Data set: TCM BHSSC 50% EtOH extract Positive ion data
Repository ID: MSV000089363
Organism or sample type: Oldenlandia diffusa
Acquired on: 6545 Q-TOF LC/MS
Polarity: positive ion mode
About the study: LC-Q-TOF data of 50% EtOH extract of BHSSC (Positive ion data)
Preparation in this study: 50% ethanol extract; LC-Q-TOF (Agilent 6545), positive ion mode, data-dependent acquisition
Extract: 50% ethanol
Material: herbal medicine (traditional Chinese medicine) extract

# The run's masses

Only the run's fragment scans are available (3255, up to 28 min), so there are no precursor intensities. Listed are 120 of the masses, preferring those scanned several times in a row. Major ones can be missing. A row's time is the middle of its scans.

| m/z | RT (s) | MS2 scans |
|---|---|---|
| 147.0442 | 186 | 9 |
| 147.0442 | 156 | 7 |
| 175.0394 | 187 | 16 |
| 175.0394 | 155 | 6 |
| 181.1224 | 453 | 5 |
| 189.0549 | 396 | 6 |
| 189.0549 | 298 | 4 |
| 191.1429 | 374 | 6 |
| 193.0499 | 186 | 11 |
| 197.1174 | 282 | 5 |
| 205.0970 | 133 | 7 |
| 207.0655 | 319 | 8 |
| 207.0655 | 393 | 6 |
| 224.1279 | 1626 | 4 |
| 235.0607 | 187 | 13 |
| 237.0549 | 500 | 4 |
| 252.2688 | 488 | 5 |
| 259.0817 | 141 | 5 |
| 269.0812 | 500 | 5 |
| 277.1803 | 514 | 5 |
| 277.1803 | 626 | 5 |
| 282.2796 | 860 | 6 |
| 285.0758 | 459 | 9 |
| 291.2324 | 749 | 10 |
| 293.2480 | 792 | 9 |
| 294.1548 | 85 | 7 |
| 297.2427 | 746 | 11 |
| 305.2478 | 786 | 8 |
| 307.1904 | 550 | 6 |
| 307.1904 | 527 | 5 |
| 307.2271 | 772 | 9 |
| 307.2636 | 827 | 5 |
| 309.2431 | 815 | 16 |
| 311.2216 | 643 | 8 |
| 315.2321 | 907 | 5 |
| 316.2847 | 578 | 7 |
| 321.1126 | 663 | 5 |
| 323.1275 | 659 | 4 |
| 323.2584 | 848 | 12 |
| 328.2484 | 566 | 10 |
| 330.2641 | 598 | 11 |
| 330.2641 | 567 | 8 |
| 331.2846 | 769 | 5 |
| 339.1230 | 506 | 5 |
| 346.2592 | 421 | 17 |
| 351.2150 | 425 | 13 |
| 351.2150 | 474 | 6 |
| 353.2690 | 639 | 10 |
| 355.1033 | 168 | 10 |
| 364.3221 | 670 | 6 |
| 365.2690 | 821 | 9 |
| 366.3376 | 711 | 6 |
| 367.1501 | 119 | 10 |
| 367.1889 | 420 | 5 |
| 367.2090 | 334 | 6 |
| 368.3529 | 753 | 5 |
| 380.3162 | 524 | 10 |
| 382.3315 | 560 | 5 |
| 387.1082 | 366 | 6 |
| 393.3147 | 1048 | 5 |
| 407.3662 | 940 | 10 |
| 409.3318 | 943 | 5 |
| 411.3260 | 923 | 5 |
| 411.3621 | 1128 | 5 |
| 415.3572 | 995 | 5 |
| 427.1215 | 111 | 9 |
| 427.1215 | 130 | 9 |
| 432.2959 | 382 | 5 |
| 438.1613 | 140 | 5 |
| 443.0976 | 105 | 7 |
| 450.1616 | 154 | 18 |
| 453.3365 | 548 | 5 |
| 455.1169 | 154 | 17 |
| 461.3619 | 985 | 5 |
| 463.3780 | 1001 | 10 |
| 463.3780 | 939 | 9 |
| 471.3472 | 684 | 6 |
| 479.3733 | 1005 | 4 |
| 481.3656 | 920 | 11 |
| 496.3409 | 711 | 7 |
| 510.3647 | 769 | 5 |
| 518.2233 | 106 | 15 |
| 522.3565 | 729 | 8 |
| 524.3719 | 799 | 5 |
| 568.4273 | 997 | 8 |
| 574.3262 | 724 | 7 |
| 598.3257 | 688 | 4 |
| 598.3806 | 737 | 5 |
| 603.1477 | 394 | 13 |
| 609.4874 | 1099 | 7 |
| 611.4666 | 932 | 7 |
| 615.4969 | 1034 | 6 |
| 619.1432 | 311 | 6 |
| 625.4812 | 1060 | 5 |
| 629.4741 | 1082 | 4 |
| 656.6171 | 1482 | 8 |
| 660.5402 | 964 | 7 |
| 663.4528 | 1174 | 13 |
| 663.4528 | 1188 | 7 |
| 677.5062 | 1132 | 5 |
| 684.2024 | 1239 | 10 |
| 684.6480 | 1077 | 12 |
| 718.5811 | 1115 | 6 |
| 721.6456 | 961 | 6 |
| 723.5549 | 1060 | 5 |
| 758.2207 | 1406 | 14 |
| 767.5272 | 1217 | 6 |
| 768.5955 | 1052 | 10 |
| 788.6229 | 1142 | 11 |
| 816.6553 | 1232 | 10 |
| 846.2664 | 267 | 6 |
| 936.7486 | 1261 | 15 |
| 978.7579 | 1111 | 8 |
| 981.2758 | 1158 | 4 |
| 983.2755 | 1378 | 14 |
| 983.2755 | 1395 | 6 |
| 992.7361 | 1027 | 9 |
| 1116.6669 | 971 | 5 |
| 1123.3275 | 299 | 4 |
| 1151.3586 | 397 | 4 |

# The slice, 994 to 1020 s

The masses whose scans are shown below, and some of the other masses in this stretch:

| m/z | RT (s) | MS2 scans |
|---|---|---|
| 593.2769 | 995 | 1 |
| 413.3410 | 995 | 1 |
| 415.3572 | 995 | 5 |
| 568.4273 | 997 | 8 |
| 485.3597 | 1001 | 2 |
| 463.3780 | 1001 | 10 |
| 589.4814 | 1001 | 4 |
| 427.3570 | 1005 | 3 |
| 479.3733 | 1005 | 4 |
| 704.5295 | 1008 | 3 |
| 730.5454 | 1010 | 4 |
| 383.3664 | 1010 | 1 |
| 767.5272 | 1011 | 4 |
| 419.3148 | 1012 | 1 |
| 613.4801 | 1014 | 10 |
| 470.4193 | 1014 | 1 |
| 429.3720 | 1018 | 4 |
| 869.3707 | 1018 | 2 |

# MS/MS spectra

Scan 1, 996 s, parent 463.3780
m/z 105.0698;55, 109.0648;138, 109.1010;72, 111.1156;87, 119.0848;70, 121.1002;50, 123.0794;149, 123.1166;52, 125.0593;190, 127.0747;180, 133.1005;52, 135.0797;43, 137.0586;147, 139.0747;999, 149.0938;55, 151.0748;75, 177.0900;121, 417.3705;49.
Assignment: Likely formula C29H50O4 ([M+H]+, ion C29H51O4+).
Fragment ions: 105.0698: C8H9+; 109.0648: C7H9O+; 109.1010: C8H13+; 111.1156: C8H15+; 119.0848: C9H11+; 123.0794: C8H11O+; 123.1166: C9H15+; 125.0593: C7H9O2+; 127.0747: C7H11O2+; 135.0797: C9H11O+; 137.0586: C8H9O2+; 139.0747: C8H11O2+; 151.0748: C9H11O2+; 177.0900: C11H13O2+; 417.3705: C28H49O2+ (loss of CH2O2)
Possible structures for C29H50O4 [M+H]+ (probability): 11% Alpha-Tocospiro A, CC(=O)C1(O)C(C)=C(C)C(=O)C12CCC(C)(CCCC(C)CCCC(C)CCCC(C)C)O2; 6% CC1=C2CCC(C)(CCCC(C)CCCC(C)CCCC(C)C)OC23OC3(C)C(C)(O)C1=O; 83% other

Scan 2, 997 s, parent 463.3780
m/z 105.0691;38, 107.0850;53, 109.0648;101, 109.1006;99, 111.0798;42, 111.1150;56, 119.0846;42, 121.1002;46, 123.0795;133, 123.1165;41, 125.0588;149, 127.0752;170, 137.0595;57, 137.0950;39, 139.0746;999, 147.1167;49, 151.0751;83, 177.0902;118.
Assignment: Ion formula C29H51O4+; adduct and structure open.
Fragment ions: 107.0850: C8H11+; 109.0648: C7H9O+; 109.1006: C8H13+; 111.0798: C7H11O+; 119.0846: C9H11+; 123.0795: C8H11O+; 123.1165: C9H15+; 125.0588: C7H9O2+; 127.0752: C7H11O2+; 137.0595: C8H9O2+; 139.0746: C8H11O2+; 147.1167: C11H15+; 151.0751: C9H11O2+; 177.0902: C11H13O2+

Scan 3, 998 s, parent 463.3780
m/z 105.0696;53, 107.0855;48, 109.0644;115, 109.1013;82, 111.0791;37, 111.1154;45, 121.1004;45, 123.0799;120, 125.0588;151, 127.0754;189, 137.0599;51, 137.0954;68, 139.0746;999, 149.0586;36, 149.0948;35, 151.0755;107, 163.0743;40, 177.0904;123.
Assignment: Ion formula C29H51O4+; adduct and structure open.
Fragment ions: 105.0696: C8H9+; 107.0855: C8H11+; 109.0644: C7H9O+; 109.1013: C8H13+; 123.0799: C8H11O+; 125.0588: C7H9O2+; 127.0754: C7H11O2+; 137.0599: C8H9O2+; 137.0954: C9H13O+; 139.0746: C8H11O2+; 151.0755: C9H11O2+; 163.0743: C10H11O2+; 177.0904: C11H13O2+

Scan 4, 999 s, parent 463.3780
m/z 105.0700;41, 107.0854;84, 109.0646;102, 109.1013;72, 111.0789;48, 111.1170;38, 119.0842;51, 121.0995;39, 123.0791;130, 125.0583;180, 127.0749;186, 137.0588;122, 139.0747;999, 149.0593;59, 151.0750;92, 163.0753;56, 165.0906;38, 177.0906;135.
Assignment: Ion formula C29H51O4+; adduct and structure open.
Fragment ions: 105.0700: C8H9+; 107.0854: C8H11+; 109.0646: C7H9O+; 109.1013: C8H13+; 119.0842: C9H11+; 123.0791: C8H11O+; 125.0583: C7H9O2+; 127.0749: C7H11O2+; 137.0588: C8H9O2+; 139.0747: C8H11O2+; 149.0593: C9H9O2+; 151.0750: C9H11O2+; 163.0753: C10H11O2+; 177.0906: C11H13O2+

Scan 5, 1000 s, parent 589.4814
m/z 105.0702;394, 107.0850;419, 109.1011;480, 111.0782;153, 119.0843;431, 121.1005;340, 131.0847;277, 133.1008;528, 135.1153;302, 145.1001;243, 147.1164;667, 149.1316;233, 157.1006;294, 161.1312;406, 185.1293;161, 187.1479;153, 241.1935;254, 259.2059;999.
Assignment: Likely formula C37H64O5 ([M+H]+, ion C37H65O5+).
Fragment ions: 105.0702: C8H9+; 107.0850: C8H11+; 109.1011: C8H13+; 119.0843: C9H11+; 131.0847: C10H11+; 145.1001: C11H13+; 147.1164: C11H15+; 149.1316: C11H17+; 157.1006: C12H13+; 161.1312: C12H17+; 187.1479: C14H19+; 241.1935: C18H25+; 259.2059: C18H27O+

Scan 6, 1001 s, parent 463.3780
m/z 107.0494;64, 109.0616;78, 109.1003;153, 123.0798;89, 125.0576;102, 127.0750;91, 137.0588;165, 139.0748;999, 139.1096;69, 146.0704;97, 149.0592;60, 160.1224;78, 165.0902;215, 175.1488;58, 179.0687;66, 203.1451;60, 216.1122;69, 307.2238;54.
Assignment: Likely formula C29H50O4 ([M+H]+, ion C29H51O4+).
Fragment ions: 107.0494: C7H7O+; 109.1003: C8H13+; 123.0798: C8H11O+; 127.0750: C7H11O2+; 137.0588: C8H9O2+; 139.0748: C8H11O2+; 149.0592: C9H9O2+; 165.0902: C10H13O2+; 179.0687: C10H11O3+; 307.2238: C19H31O3+ (loss of C10H20O)
Possible structures for C29H50O4 [M+H]+ (probability): 10% Alpha-Tocospiro A, CC(=O)C1(O)C(C)=C(C)C(=O)C12CCC(C)(CCCC(C)CCCC(C)CCCC(C)C)O2; 6% CC1=C2CCC(C)(CCCC(C)CCCC(C)CCCC(C)C)OC23OC3(C)C(C)(O)C1=O; 84% other

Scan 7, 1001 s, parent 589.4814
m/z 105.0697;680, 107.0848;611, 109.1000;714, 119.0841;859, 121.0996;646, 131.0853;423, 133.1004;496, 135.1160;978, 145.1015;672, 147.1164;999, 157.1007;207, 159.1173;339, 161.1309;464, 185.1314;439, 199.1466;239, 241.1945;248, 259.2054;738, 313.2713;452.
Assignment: Ion formula probably C37H65O5+. A better scan would help confirm this.
Fragment ions: 105.0697: C8H9+; 107.0848: C8H11+; 109.1000: C8H13+; 131.0853: C10H11+; 135.1160: C10H15+; 145.1015: C11H13+; 147.1164: C11H15+; 157.1007: C12H13+; 159.1173: C12H15+; 185.1314: C14H17+; 199.1466: C15H19+; 241.1945: C18H25+; 259.2054: C18H27O+; 313.2713: C19H37O3+

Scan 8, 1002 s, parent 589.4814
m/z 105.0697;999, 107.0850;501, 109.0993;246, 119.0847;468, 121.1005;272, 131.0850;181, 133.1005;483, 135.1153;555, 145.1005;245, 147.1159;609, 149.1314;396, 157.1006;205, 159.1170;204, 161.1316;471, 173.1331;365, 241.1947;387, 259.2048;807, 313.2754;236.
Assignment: Likely formula C37H64O5 ([M+H]+, ion C37H65O5+).
Fragment ions: 105.0697: C8H9+; 107.0850: C8H11+; 119.0847: C9H11+; 131.0850: C10H11+; 145.1005: C11H13+; 147.1159: C11H15+; 149.1314: C11H17+; 157.1006: C12H13+; 159.1170: C12H15+; 161.1316: C12H17+; 241.1947: C18H25+; 259.2048: C18H27O+

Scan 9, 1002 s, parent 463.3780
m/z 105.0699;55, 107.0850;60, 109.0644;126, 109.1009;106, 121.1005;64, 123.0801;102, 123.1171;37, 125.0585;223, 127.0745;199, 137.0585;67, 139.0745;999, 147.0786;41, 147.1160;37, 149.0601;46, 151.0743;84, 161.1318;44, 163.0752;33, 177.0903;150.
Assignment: Ion formula C29H51O4+; adduct and structure open.
Fragment ions: 105.0699: C8H9+; 107.0850: C8H11+; 109.0644: C7H9O+; 109.1009: C8H13+; 123.0801: C8H11O+; 125.0585: C7H9O2+; 127.0745: C7H11O2+; 137.0585: C8H9O2+; 139.0745: C8H11O2+; 149.0601: C9H9O2+; 151.0743: C9H11O2+; 161.1318: C12H17+; 177.0903: C11H13O2+

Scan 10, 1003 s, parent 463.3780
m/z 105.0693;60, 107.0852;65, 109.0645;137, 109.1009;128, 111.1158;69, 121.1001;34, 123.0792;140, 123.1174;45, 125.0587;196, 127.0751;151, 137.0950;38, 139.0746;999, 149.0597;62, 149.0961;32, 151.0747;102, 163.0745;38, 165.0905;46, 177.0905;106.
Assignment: Likely formula C29H50O4 ([M+H]+, ion C29H51O4+).
Fragment ions: 105.0693: C8H9+; 107.0852: C8H11+; 109.0645: C7H9O+; 109.1009: C8H13+; 111.1158: C8H15+; 123.0792: C8H11O+; 125.0587: C7H9O2+; 127.0751: C7H11O2+; 139.0746: C8H11O2+; 149.0597: C9H9O2+; 151.0747: C9H11O2+; 165.0905: C10H13O2+; 177.0905: C11H13O2+
Possible structures for C29H50O4 [M+H]+ (probability): 11% Alpha-Tocospiro A, CC(=O)C1(O)C(C)=C(C)C(=O)C12CCC(C)(CCCC(C)CCCC(C)CCCC(C)C)O2; 6% CC1=C2CCC(C)(CCCC(C)CCCC(C)CCCC(C)C)OC23OC3(C)C(C)(O)C1=O; 83% other

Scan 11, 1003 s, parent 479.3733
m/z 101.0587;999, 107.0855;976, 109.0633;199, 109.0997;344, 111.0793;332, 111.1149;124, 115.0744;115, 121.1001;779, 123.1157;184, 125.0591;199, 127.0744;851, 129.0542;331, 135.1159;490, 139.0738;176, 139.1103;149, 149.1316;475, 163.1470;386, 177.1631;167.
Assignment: Ion formula probably C29H51O5+.
Fragment ions: 101.0587: C5H9O2+; 107.0855: C8H11+; 111.0793: C7H11O+; 115.0744: C6H11O2+; 123.1157: C9H15+; 125.0591: C7H9O2+; 127.0744: C7H11O2+; 129.0542: C6H9O3+; 135.1159: C10H15+; 139.1103: C9H15O+; 149.1316: C11H17+; 163.1470: C12H19+; 177.1631: C13H21+

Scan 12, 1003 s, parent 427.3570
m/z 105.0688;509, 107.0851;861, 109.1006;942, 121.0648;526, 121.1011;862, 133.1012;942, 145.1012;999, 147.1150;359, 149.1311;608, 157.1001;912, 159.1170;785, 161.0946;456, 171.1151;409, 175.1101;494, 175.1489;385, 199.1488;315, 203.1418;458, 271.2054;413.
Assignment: Ion formula C29H47O2+; adduct and structure open. Likely class: Steroids and steroid derivatives.
Fragment ions: 105.0688: C8H9+; 107.0851: C8H11+; 109.1006: C8H13+; 121.0648: C8H9O+; 145.1012: C11H13+; 149.1311: C11H17+; 157.1001: C12H13+; 159.1170: C12H15+; 161.0946: C11H13O+; 175.1101: C12H15O+; 203.1418: C14H19O+; 271.2054: C19H27O+ (loss of C10H20O)

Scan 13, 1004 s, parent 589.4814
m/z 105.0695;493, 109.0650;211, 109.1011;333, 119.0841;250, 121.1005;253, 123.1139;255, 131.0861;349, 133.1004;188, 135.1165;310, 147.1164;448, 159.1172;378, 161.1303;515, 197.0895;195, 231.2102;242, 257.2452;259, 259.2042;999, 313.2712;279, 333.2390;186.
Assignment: Ion formula probably C37H65O5+.
Fragment ions: 105.0695: C8H9+; 109.0650: C7H9O+; 109.1011: C8H13+; 119.0841: C9H11+; 135.1165: C10H15+; 147.1164: C11H15+; 159.1172: C12H15+; 231.2102: C17H27+; 257.2452: C16H33O2+; 259.2042: C18H27O+; 313.2712: C19H37O3+

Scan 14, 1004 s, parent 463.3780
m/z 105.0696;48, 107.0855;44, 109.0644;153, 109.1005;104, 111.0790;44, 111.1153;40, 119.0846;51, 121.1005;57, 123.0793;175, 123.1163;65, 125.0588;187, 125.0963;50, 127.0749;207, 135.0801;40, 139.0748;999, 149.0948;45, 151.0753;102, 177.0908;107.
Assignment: Ion formula C29H51O4+; adduct and structure open.
Fragment ions: 105.0696: C8H9+; 107.0855: C8H11+; 109.0644: C7H9O+; 109.1005: C8H13+; 119.0846: C9H11+; 123.0793: C8H11O+; 123.1163: C9H15+; 125.0588: C7H9O2+; 125.0963: C8H13O+; 127.0749: C7H11O2+; 135.0801: C9H11O+; 139.0748: C8H11O2+; 149.0948: C10H13O+; 151.0753: C9H11O2+; 177.0908: C11H13O2+

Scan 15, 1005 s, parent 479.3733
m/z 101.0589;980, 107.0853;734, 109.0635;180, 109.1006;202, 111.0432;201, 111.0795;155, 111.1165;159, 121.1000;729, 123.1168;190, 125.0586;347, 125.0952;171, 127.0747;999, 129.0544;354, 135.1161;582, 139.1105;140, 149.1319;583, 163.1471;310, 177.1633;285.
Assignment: Ion formula probably C29H51O5+. A better scan would help confirm this.
Fragment ions: 101.0589: C5H9O2+; 107.0853: C8H11+; 109.0635: C7H9O+; 109.1006: C8H13+; 111.0432: C6H7O2+; 111.0795: C7H11O+; 111.1165: C8H15+; 123.1168: C9H15+; 125.0586: C7H9O2+; 125.0952: C8H13O+; 127.0747: C7H11O2+; 129.0544: C6H9O3+; 135.1161: C10H15+; 139.1105: C9H15O+; 149.1319: C11H17+; 163.1471: C12H19+; 177.1633: C13H21+

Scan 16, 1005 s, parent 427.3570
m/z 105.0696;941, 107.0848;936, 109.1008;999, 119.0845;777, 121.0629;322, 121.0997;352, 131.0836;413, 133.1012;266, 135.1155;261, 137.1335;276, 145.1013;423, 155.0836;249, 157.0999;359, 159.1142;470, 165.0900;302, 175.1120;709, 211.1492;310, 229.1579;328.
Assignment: Ion formula C29H47O2+; adduct and structure open.
Fragment ions: 105.0696: C8H9+; 107.0848: C8H11+; 109.1008: C8H13+; 119.0845: C9H11+; 135.1155: C10H15+; 145.1013: C11H13+; 157.0999: C12H13+; 165.0900: C10H13O2+; 175.1120: C12H15O+; 229.1579: C16H21O+ (loss of C13H26O)

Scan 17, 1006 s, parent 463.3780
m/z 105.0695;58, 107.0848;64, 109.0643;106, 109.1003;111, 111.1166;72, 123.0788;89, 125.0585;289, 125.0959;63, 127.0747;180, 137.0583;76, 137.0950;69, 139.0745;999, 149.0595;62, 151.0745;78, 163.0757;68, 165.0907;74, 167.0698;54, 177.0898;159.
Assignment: Ion formula C29H51O4+; adduct and structure open.
Fragment ions: 105.0695: C8H9+; 107.0848: C8H11+; 109.0643: C7H9O+; 109.1003: C8H13+; 111.1166: C8H15+; 125.0585: C7H9O2+; 125.0959: C8H13O+; 127.0747: C7H11O2+; 137.0583: C8H9O2+; 137.0950: C9H13O+; 139.0745: C8H11O2+; 149.0595: C9H9O2+; 151.0745: C9H11O2+; 163.0757: C10H11O2+; 165.0907: C10H13O2+; 167.0698: C9H11O3+; 177.0898: C11H13O2+

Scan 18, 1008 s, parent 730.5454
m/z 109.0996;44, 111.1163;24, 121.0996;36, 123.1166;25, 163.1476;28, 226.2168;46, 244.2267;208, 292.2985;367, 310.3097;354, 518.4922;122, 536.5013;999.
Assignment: Likely formula C40H75NO10 ([M+H]+, ion C40H76NO10+).
Fragment ions: 226.2168: C14H28NO+; 244.2267: C14H30NO2+; 292.2985: C20H38N+; 310.3097: C20H40NO+; 518.4922: C34H64NO2+; 536.5013: C34H66NO3+ (loss of C6H10O7)
Possible structures for C40H75NO10 [M+H]+ (probability): 45% CCCCCCC=CCCCCCCCCCC(O)C(COC1OC(C(=O)O)C(O)C(O)C1O)NC(=O)C(O)CCCCCCCCCCCC; 55% other

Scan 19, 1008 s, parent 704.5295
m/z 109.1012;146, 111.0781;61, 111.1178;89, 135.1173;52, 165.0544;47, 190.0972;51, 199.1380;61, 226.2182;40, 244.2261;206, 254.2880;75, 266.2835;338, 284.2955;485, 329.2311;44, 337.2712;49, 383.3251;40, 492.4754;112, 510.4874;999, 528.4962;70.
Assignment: Likely Alpha-Galactouronosylceramide II, CCCCCCCCCCCCCCCC(O)C(COC1OC(C(=O)O)C(O)C(O)C1O)NC(=O)C(O)CCCCCCCCCCCC or a close isomer (C38H73NO10, [M+H]+).
Fragment ions: 109.1012: C8H13+; 135.1173: C10H15+; 165.0544: C9H9O3+; 244.2261: C14H30NO2+; 266.2835: C18H36N+; 284.2955: C18H38NO+; 329.2311: C18H33O5+; 337.2712: C21H37O3+; 492.4754: C32H62NO2+; 510.4874: C32H64NO3+ (loss of C6H10O7); 528.4962: C32H66NO4+ (loss of C6H8O6)

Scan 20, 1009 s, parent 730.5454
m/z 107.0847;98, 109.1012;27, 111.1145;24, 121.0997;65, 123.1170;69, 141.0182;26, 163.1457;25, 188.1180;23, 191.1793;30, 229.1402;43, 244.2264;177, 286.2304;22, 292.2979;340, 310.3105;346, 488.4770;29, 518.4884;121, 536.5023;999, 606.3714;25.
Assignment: Likely formula C40H75NO10 ([M+H]+, ion C40H76NO10+).
Fragment ions: 107.0847: C8H11+; 123.1170: C9H15+; 244.2264: C14H30NO2+; 292.2979: C20H38N+; 310.3105: C20H40NO+; 518.4884: C34H64NO2+; 536.5023: C34H66NO3+ (loss of C6H10O7)
Possible structures for C40H75NO10 [M+H]+ (probability): 45% CCCCCCC=CCCCCCCCCCC(O)C(COC1OC(C(=O)O)C(O)C(O)C1O)NC(=O)C(O)CCCCCCCCCCCC; 55% other

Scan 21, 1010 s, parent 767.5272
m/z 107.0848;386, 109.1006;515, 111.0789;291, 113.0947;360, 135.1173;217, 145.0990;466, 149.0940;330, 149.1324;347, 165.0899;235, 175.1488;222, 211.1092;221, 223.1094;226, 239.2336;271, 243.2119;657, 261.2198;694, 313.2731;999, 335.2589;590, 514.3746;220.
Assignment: Small ions: 149.1324 C11H17+, 109.1006 C8H13+, 107.0848 C8H11+.

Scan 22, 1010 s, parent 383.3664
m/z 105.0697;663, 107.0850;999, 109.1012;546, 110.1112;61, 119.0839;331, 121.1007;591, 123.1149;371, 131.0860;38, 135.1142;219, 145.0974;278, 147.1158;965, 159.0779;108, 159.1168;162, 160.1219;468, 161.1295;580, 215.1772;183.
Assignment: Small ions: 159.1168 C12H15+, 147.1158 C11H15+, 109.1012 C8H13+, 107.0850 C8H11+, 105.0697 C8H9+. Formula candidates: C28H47+, score 0.48.

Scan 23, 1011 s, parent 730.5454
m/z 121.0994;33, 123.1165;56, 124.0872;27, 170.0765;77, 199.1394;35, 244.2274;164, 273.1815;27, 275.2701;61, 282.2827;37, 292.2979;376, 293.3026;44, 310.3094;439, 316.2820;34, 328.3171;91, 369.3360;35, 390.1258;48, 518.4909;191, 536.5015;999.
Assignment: Likely formula C40H75NO10 ([M+H]+, ion C40H76NO10+). Likely class: Sphingolipids.
Fragment ions: 123.1165: C9H15+; 244.2274: C14H30NO2+; 292.2979: C20H38N+; 310.3094: C20H40NO+; 518.4909: C34H64NO2+; 536.5015: C34H66NO3+ (loss of C6H10O7)
Possible structures for C40H75NO10 [M+H]+ (probability): 45% CCCCCCC=CCCCCCCCCCC(O)C(COC1OC(C(=O)O)C(O)C(O)C1O)NC(=O)C(O)CCCCCCCCCCCC; 55% other

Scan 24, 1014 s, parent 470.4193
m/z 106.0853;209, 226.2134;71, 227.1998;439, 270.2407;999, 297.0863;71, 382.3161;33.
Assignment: Likely formula C28H55NO4 ([M+H]+, ion C28H56NO4+).
Fragment ions: 106.0853: C4H12NO2+; 227.1998: C14H27O2+; 270.2407: C16H32NO2+
Possible structures for C28H55NO4 [M+H]+ (probability): 43% 2-[dodecanoyl(2-hydroxyethyl)amino]ethyl dodecanoate, CCCCCCCCCCCC(=O)OCCN(CCO)C(=O)CCCCCCCCCCC; 8% 2-(2-dodecanoyloxyethylamino)ethyl dodecanoate, CCCCCCCCCCCC(=O)OCCNCCOC(=O)CCCCCCCCCCC; 49% other

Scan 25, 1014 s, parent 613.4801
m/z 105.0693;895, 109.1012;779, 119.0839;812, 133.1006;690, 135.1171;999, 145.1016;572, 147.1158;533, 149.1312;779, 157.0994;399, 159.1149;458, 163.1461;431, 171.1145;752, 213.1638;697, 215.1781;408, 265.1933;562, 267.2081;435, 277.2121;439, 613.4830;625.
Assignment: Small ions: 149.1312 C11H17+, 147.1158 C11H15+, 145.1016 C11H13+, 135.1171 C10H15+, 109.1012 C8H13+, 105.0693 C8H9+.

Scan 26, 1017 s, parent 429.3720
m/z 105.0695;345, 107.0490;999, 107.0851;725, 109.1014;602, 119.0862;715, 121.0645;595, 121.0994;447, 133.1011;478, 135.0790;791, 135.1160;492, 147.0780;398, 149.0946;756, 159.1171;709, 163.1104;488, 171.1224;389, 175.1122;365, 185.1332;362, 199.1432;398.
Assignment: Ion formula C29H49O2+; adduct and structure open.
Fragment ions: 105.0695: C8H9+; 107.0490: C7H7O+; 107.0851: C8H11+; 109.1014: C8H13+; 121.0645: C8H9O+; 135.1160: C10H15+; 149.0946: C10H13O+; 159.1171: C12H15+; 163.1104: C11H15O+; 175.1122: C12H15O+

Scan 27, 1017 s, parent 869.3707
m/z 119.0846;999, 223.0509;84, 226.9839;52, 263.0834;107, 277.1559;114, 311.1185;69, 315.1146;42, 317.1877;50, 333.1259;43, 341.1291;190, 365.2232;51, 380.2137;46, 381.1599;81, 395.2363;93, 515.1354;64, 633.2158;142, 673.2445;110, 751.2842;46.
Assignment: Likely formula C53H58O7P2 ([M+H]+, ion C53H59O7P2+).
Fragment ions: 119.0846: C9H11+; 223.0509: C11H12O3P+; 277.1559: C13H26O4P+; 341.1291: C20H22O3P+; 395.2363: C29H31O+; 515.1354: C26H29O7P2+
Possible structures for C53H58O7P2 [M+H]+ (probability): 15% CC(C)(c1ccccc1)c1ccc(OP2OCC3(CO2)COP(=O)(Oc2ccc(C(C)(C)c4ccccc4)cc2C(C)(C)c2ccccc2)OC3)c(C(C)(C)c2ccccc2)c1 (in silico); 85% other

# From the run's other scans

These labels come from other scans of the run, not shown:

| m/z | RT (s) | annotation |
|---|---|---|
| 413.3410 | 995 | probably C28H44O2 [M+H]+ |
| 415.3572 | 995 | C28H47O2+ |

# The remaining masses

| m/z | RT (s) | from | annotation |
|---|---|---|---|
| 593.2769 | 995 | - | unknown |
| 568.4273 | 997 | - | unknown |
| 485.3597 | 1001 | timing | probably [M+Na]+ of the molecule that gives 463.3780 (C29H50O4) |
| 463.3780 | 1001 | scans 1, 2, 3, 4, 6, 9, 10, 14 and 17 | probably C29H50O4 [M+H]+ |
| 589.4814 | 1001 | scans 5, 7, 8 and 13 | probably C37H64O5 [M+H]+ |
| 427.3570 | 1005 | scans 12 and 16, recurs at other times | C29H47O2+ (perhaps background, or a peak's tail) |
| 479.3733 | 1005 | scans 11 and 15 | tentatively C29H51O5+ |
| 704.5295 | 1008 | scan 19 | likely Alpha-Galactouronosylceramide II or an isomer, C38H73NO10 [M+H]+ |
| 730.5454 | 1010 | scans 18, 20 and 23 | probably C40H75NO10 [M+H]+ |
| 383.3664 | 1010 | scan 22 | unknown |
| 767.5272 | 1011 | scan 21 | unknown |
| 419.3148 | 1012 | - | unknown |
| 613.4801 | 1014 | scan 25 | unknown |
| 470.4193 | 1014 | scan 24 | probably C28H55NO4 [M+H]+ |
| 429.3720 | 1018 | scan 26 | C29H49O2+ |
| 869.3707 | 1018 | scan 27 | probably C53H58O7P2 [M+H]+ |

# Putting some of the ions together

- At 1001 s, 2 masses probably come from one molecule, C29H50O4: 463.3780 [M+H]+ and 485.3597 [M+Na]+.